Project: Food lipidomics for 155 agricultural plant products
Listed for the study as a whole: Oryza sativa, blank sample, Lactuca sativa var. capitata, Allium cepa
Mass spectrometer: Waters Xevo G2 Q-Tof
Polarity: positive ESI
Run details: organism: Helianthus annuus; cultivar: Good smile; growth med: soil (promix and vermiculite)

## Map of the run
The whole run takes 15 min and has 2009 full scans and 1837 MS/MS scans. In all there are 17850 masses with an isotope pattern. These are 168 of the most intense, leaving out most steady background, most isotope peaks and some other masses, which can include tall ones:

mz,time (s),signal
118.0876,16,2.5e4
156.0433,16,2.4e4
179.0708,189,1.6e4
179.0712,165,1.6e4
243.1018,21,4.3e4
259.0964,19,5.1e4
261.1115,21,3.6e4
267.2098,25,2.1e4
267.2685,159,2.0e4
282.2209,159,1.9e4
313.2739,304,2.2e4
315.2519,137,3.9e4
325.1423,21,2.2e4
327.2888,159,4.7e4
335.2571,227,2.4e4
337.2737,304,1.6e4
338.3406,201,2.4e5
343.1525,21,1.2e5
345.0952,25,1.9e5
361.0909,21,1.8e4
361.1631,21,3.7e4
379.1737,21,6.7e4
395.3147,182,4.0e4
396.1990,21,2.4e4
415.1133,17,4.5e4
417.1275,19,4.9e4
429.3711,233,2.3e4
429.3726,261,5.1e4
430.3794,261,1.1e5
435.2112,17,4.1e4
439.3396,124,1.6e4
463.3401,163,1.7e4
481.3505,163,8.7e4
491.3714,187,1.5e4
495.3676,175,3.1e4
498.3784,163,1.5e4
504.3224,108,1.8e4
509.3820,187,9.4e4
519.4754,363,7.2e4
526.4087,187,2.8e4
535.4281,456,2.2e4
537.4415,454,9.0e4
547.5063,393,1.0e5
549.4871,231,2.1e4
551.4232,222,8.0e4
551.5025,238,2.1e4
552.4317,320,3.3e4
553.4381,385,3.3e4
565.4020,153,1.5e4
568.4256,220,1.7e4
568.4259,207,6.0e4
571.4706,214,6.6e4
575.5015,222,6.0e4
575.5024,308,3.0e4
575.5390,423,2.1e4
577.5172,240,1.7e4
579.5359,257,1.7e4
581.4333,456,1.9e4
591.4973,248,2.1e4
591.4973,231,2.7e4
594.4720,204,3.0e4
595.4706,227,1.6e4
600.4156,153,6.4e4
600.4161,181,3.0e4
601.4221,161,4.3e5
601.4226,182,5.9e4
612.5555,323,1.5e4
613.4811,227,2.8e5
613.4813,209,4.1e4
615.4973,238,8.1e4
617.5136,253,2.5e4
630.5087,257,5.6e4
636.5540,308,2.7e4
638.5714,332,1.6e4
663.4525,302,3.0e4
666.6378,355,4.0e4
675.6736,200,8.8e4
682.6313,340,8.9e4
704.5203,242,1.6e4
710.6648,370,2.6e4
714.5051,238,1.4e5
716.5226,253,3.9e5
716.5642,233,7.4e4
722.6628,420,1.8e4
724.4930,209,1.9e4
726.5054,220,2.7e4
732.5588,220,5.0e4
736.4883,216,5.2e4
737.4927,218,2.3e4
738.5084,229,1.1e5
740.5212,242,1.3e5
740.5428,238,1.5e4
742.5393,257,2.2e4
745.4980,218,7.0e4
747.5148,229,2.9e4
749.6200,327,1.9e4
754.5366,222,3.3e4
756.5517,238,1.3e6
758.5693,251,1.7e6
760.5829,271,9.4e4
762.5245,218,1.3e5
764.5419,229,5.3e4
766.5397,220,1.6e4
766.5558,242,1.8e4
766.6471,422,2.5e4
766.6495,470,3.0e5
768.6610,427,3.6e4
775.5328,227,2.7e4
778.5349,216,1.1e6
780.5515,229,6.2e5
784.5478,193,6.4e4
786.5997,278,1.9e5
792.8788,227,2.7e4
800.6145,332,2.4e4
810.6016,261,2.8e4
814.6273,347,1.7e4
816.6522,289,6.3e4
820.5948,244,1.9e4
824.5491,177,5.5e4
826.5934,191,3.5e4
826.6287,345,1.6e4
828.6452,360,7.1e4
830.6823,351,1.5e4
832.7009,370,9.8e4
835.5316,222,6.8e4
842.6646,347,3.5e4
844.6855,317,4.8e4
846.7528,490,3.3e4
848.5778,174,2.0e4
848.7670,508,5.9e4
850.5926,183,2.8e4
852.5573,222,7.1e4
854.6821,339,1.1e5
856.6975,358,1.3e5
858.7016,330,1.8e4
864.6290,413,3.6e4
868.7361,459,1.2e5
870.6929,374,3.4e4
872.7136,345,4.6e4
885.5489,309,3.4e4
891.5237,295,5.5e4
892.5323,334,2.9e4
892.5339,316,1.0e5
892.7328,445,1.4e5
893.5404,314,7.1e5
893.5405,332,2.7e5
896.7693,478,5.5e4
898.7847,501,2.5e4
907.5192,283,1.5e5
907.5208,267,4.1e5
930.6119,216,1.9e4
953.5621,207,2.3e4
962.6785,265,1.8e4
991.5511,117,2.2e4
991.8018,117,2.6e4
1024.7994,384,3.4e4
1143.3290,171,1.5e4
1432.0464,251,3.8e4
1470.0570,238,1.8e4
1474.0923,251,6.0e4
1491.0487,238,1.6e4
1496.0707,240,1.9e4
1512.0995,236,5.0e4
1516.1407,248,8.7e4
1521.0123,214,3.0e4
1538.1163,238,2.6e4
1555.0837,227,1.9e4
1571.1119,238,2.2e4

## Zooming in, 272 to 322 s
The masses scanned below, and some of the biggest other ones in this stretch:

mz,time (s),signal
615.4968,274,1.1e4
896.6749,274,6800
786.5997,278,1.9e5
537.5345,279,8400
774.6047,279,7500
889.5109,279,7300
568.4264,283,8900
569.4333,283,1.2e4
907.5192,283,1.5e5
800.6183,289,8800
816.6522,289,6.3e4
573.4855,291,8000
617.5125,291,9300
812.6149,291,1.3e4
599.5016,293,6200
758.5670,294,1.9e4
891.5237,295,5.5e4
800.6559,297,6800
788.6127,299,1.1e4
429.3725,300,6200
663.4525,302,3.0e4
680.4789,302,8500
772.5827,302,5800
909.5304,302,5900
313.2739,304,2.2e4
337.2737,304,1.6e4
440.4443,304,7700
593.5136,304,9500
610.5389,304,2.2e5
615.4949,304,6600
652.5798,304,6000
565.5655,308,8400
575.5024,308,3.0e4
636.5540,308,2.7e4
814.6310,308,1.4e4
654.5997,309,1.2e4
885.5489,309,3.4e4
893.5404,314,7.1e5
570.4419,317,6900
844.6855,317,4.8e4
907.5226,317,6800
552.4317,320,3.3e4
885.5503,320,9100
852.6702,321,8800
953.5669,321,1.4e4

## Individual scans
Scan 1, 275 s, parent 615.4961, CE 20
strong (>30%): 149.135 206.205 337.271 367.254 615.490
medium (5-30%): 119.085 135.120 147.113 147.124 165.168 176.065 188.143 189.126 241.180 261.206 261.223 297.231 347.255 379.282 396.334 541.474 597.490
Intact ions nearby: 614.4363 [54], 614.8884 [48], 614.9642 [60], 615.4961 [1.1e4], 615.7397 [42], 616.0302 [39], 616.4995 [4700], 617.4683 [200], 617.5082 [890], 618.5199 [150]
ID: Losses from the precursor: H2O to 597.490. Fragments with one fitting formula: 147.124 C5H15N4O+. Formula: undetermined. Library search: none.

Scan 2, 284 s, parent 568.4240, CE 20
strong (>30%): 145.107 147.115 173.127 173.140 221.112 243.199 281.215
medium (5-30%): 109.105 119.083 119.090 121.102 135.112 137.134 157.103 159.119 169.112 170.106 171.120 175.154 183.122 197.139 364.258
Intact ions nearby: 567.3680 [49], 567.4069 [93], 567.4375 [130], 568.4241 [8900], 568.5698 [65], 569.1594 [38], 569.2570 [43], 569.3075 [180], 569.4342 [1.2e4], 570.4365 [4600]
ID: Fragments with one fitting formula: 121.102 C9H13+. Formula: undetermined. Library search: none.

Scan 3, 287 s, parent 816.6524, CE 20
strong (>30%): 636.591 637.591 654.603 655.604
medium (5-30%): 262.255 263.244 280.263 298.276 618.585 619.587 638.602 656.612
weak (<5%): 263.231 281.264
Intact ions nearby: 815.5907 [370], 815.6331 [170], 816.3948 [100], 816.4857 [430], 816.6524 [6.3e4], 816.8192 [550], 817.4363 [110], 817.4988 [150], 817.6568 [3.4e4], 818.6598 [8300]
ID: Tentatively the lipid HexCer 40:1;O4 (C46H89NO10, [M+H]+).
Fragment ions: 262.255 C18H32N+; 280.263 C18H34NO+; 298.276 C18H36NO2+; 618.585 C40H76NO3+; 636.591 C40H78NO4+; 637.591 C44H77O2+; 654.603 C40H80NO5+; 656.612 C44H80O3+•

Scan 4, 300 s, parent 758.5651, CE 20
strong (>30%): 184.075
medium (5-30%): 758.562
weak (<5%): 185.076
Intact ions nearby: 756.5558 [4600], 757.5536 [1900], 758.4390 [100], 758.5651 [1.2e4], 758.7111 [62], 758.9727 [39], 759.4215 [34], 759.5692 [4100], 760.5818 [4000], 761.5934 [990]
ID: Level 3: PC 34:2 | C42H80NO8P | [M+H]+.
Fragment ions: 184.075 C12H10NO+; 758.562 precursor

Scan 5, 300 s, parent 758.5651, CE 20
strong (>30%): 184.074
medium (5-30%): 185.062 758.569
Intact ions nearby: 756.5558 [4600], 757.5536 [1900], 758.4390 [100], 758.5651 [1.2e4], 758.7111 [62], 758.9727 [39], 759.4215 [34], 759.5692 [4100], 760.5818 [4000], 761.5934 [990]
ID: phosphatidylcholine; PC 34:2; C42H80NO8P; [M+H]+.
Fragment ions: 184.074 C5H15NO4P+; 758.569 precursor

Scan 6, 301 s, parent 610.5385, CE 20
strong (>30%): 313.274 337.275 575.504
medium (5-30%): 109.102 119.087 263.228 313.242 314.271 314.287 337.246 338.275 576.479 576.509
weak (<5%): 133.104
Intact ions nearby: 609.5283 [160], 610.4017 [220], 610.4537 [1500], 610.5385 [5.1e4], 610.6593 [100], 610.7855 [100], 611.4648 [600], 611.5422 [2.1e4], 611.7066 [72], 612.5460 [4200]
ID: Lipid: DG 16:0_18:2 (C37H68O5, [M+NH4]+).
Fragment ions: 109.102 C8H13+; 119.087 C9H11+; 313.274 C19H37O3+; 337.275 C21H37O3+; 575.504 C37H67O4+

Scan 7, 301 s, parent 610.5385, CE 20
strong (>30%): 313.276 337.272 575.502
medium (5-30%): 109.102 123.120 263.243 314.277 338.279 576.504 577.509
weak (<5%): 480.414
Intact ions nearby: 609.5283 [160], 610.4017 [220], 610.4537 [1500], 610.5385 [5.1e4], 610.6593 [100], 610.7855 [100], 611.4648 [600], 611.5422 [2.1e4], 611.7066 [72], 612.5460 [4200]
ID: The fragments point to diacylglycerol: DG 16:0_18:2, C37H68O5, [M+NH4]+.
Fragment ions: 109.102 C8H13+; 313.276 C19H37O3+; 337.272 C21H37O3+; 575.502 C37H67O4+

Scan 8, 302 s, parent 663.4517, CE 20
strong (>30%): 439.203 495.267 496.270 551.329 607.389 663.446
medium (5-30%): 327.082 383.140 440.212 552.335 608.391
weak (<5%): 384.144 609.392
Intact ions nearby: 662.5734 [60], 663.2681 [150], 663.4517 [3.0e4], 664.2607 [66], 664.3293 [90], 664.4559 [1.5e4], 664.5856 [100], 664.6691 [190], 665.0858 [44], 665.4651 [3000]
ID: Putatively Tris(2,4-di-tert-butylphenyl)phosphate (C42H63O4P, [M+H]+): CC(C)(C)c1ccc(OP(=O)(Oc2ccc(C(C)(C)C)cc2C(C)(C)C)Oc2ccc(C(C)(C)C)cc2C(C)(C)C)c(C(C)(C)C)c1. Compound class: Organic acids and derivatives / Organic phosphoric acids and derivatives.
Fragment ions: 383.140 C22H24O4P+; 439.203 C26H32O4P+; 440.212 C26H33O4P+•; 495.267 C30H40O4P+; 551.329 C34H48O4P+; 552.335 C34H49O4P+•; 607.389 C38H56O4P+; 663.446 precursor

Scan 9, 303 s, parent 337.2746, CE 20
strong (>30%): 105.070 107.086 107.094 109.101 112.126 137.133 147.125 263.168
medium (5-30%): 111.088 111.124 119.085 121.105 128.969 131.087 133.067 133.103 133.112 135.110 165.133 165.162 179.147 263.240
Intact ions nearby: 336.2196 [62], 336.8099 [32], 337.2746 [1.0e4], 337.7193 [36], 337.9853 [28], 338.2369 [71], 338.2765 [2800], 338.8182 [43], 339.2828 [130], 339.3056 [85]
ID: Elutes with scan 6, whose fragments include this mass, so it may be a piece broken off in the ion source. From this scan alone: Ion formula C21H37O3+; adduct and structure open. This scan alone may not settle the call. Much of the strong signal is not assigned to this ion.

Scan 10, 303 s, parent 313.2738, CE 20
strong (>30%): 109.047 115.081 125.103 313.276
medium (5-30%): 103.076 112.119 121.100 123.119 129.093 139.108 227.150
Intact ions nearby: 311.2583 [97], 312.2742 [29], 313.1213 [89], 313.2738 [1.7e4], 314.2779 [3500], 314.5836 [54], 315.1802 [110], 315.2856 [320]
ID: Appears at about the same time as scan 6, which has this ion among its fragments, so it may be a piece formed before the scan. Going by this scan only: Ion formula C19H37O3+; adduct and structure open. Possibly formed in the source. Much of the strong signal is not assigned to this ion.

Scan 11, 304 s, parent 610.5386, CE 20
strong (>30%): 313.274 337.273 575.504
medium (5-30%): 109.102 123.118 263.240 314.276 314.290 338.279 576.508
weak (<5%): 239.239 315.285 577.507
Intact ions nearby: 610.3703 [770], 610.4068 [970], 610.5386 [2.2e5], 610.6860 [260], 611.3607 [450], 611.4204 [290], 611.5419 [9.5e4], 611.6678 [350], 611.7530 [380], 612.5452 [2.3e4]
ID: Level 3: DG 16:0_18:2 | C37H68O5 | [M+NH4]+.
Fragment ions: 313.274 C19H37O3+; 337.273 C21H37O3+; 575.504 C37H67O4+

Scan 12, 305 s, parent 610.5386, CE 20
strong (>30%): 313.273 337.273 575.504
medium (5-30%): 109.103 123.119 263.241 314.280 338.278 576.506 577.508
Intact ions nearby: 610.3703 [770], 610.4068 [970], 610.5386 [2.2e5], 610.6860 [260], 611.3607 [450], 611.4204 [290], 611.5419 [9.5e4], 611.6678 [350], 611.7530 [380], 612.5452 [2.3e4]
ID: Level 3: DG 16:0_18:2 | C37H68O5 | [M+NH4]+.
Fragment ions: 313.273 C19H37O3+; 337.273 C21H37O3+; 575.504 C37H67O4+

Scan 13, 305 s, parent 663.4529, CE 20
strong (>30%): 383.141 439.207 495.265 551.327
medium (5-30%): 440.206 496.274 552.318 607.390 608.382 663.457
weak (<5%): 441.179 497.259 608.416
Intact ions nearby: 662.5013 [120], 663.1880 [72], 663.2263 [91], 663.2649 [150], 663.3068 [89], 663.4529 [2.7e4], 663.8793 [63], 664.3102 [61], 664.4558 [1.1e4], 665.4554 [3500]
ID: [M+H]+ of C42H63O4P. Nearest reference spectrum Tris(2,4-di-tert-butylphenyl)phosphate, CC(C)(C)c1ccc(OP(=O)(Oc2ccc(C(C)(C)C)cc2C(C)(C)C)Oc2ccc(C(C)(C)C)cc2C(C)(C)C)c(C(C)(C)C)c1; the fit is partial, so an isomer is as likely. Compound class: Organic acids and derivatives > Organic phosphoric acids and derivatives.
Fragment ions: 383.141 C22H24O4P+; 495.265 C30H40O4P+; 551.327 C34H48O4P+; 607.390 C38H56O4P+; 663.457 precursor

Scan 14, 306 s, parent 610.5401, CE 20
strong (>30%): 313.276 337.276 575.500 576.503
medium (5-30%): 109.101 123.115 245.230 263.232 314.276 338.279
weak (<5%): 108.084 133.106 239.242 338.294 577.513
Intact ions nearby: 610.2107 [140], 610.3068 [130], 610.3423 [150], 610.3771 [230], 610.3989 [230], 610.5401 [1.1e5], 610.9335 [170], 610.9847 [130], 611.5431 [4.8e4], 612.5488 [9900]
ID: The fragments point to diacylglycerol: DG 16:0_18:2, C37H68O5, [M+NH4]+.
Fragment ions: 109.101 C8H13+; 313.276 C19H37O3+; 337.276 C21H37O3+; 575.500 C37H67O4+

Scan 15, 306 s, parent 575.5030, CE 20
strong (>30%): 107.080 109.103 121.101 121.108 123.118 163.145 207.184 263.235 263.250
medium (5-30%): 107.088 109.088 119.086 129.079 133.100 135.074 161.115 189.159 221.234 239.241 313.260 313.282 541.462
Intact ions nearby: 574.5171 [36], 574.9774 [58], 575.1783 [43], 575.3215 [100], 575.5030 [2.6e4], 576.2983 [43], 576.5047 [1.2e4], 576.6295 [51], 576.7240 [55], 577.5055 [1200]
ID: Fragments with one fitting formula: 121.101 C9H13+, 119.086 C9H11+. Formula: undetermined. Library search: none.

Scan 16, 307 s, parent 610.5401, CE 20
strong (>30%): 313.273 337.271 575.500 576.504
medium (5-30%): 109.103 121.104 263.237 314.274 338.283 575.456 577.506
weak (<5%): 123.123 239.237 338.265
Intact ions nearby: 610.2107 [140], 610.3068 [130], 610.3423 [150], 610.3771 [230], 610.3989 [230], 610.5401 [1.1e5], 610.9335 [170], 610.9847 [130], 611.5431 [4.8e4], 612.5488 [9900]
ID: Fragments are those of a diacylglycerol. Mass fits DG 16:0_18:2, C37H68O5, as [M+NH4]+.
Fragment ions: 239.237 C16H31O+; 263.237 C18H31O+; 313.273 C19H37O3+; 337.271 C21H37O3+; 575.500 C37H67O4+

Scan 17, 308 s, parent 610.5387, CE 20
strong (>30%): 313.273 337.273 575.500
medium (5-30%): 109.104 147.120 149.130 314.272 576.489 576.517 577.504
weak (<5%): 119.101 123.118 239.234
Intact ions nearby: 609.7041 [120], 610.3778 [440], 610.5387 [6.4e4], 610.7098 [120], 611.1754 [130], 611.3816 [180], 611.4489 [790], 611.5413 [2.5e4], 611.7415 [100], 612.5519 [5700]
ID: DG 16:0_18:2, C37H68O5, [M+NH4]+; diacylglycerol by its class-specific fragments.
Fragment ions: 123.118 C9H15+; 313.273 C19H37O3+; 337.273 C21H37O3+; 575.500 C37H67O4+

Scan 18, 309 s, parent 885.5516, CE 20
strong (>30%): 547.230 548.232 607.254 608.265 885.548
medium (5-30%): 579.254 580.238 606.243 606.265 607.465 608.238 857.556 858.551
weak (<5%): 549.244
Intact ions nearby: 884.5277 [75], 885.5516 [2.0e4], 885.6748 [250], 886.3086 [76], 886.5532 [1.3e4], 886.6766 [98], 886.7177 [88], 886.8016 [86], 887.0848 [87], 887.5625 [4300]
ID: C55H73N4O6+; most likely C55H72N4O6 as [M+H]+. No structure assigned.
Fragment ions: 607.254 C35H35N4O6+; 608.265 C35H36N4O6+•; 857.556 C54H73N4O5+; 885.548 precursor

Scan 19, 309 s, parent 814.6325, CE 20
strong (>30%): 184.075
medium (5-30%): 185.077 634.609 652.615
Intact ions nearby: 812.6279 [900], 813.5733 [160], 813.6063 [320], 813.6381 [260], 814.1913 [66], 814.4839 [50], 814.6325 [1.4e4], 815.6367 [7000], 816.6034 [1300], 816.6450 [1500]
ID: Level 3: PC 38:2 | C46H88NO8P | [M+H]+. Sum composition; the individual chains are not resolved.
Fragment ions: 184.075 C12H10NO+

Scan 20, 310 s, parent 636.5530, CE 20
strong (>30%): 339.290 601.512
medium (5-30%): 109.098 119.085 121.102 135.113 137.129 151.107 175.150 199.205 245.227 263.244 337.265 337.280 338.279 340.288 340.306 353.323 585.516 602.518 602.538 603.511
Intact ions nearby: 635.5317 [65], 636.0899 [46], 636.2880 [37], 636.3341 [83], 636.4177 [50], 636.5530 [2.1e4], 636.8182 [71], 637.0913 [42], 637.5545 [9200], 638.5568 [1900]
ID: Ion formula probably C39H74NO5+. This scan alone may not settle the call.

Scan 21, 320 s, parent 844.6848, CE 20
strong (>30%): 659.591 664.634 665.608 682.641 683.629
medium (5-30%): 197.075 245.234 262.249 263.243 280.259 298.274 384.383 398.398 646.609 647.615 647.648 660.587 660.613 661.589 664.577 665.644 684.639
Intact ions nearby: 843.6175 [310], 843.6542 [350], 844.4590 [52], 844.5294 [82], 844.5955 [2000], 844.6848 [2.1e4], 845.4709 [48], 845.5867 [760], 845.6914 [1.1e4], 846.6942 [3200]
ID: Ion formula probably C48H94NO10+. Likely class: Sphingolipids. This scan alone may not settle the call.
Fragment ions: 298.274 C18H36NO2+; 384.383 C24H50NO2+; 398.398 C25H52NO2+; 646.609 C42H80NO3+; 647.615 C46H79O+; 647.648 C47H83+; 660.613 C39H82NO6+; 664.577 C37H78NO8+; 665.608 C42H81O5+; 665.644 C43H85O4+; 683.629 C46H83O3+; 684.639 C46H84O3+•

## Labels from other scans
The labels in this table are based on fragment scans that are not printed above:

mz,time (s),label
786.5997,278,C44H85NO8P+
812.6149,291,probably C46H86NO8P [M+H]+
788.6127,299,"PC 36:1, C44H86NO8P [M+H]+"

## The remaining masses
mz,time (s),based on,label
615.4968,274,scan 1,not assigned
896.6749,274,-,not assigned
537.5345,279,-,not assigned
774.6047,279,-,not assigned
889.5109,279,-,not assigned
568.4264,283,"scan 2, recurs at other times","not assigned (perhaps background, or a peak's tail)"
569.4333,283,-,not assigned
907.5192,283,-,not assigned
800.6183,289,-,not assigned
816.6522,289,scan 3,"tentatively HexCer 40:1;O4, C46H89NO10 [M+H]+"
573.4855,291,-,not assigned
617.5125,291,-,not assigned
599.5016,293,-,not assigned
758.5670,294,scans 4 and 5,"PC 34:2, C42H80NO8P [M+H]+"
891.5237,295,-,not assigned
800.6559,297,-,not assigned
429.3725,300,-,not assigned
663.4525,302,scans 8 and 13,"putatively Tris(2,4-di-tert-butylphenyl)phosphate, C42H63O4P [M+H]+, usually a lab contaminant"
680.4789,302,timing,"probably [M+NH4]+ of the molecule that gives 663.4525 (putatively Tris(2,4-di-tert-butylphenyl)phosphate), usually a lab contaminant"
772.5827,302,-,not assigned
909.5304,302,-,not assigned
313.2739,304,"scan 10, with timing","C19H37O3+, probably an in-source fragment of the molecule that gives 610.5389 (DG 16:0_18:2)"
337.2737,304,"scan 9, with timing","C21H37O3+, probably an in-source fragment of the molecule that gives 610.5389 (DG 16:0_18:2)"
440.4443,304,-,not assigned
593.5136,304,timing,probably [M+H]+ of the molecule that gives 610.5389 (DG 16:0_18:2)
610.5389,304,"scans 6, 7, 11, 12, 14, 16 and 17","DG 16:0_18:2, C37H68O5 [M+NH4]+"
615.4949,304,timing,probably [M+Na]+ of the molecule that gives 610.5389 (DG 16:0_18:2)
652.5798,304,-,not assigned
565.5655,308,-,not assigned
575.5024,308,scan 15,not assigned
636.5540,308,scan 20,tentatively C39H74NO5+
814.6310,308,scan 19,"PC 38:2, C46H88NO8P [M+H]+"
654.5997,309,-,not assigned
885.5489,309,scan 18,probably C55H72N4O6 [M+H]+
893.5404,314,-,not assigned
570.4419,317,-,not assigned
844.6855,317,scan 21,tentatively C48H94NO10+
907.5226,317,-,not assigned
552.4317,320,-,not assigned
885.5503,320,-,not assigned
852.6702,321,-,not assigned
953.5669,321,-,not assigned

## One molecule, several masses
- At 302 s, 2 masses probably come from one molecule, putatively Tris(2,4-di-tert-butylphenyl)phosphate (C42H63O4P), usually a lab contaminant: 663.4525 [M+H]+ and 680.4789 [M+NH4]+.
- At 304 s, 5 masses probably come from one molecule, DG 16:0_18:2 (C37H68O5): 610.5389 [M+NH4]+, 593.5136 [M+H]+, 615.4949 [M+Na]+, 313.2739 fragment and 337.2737 fragment.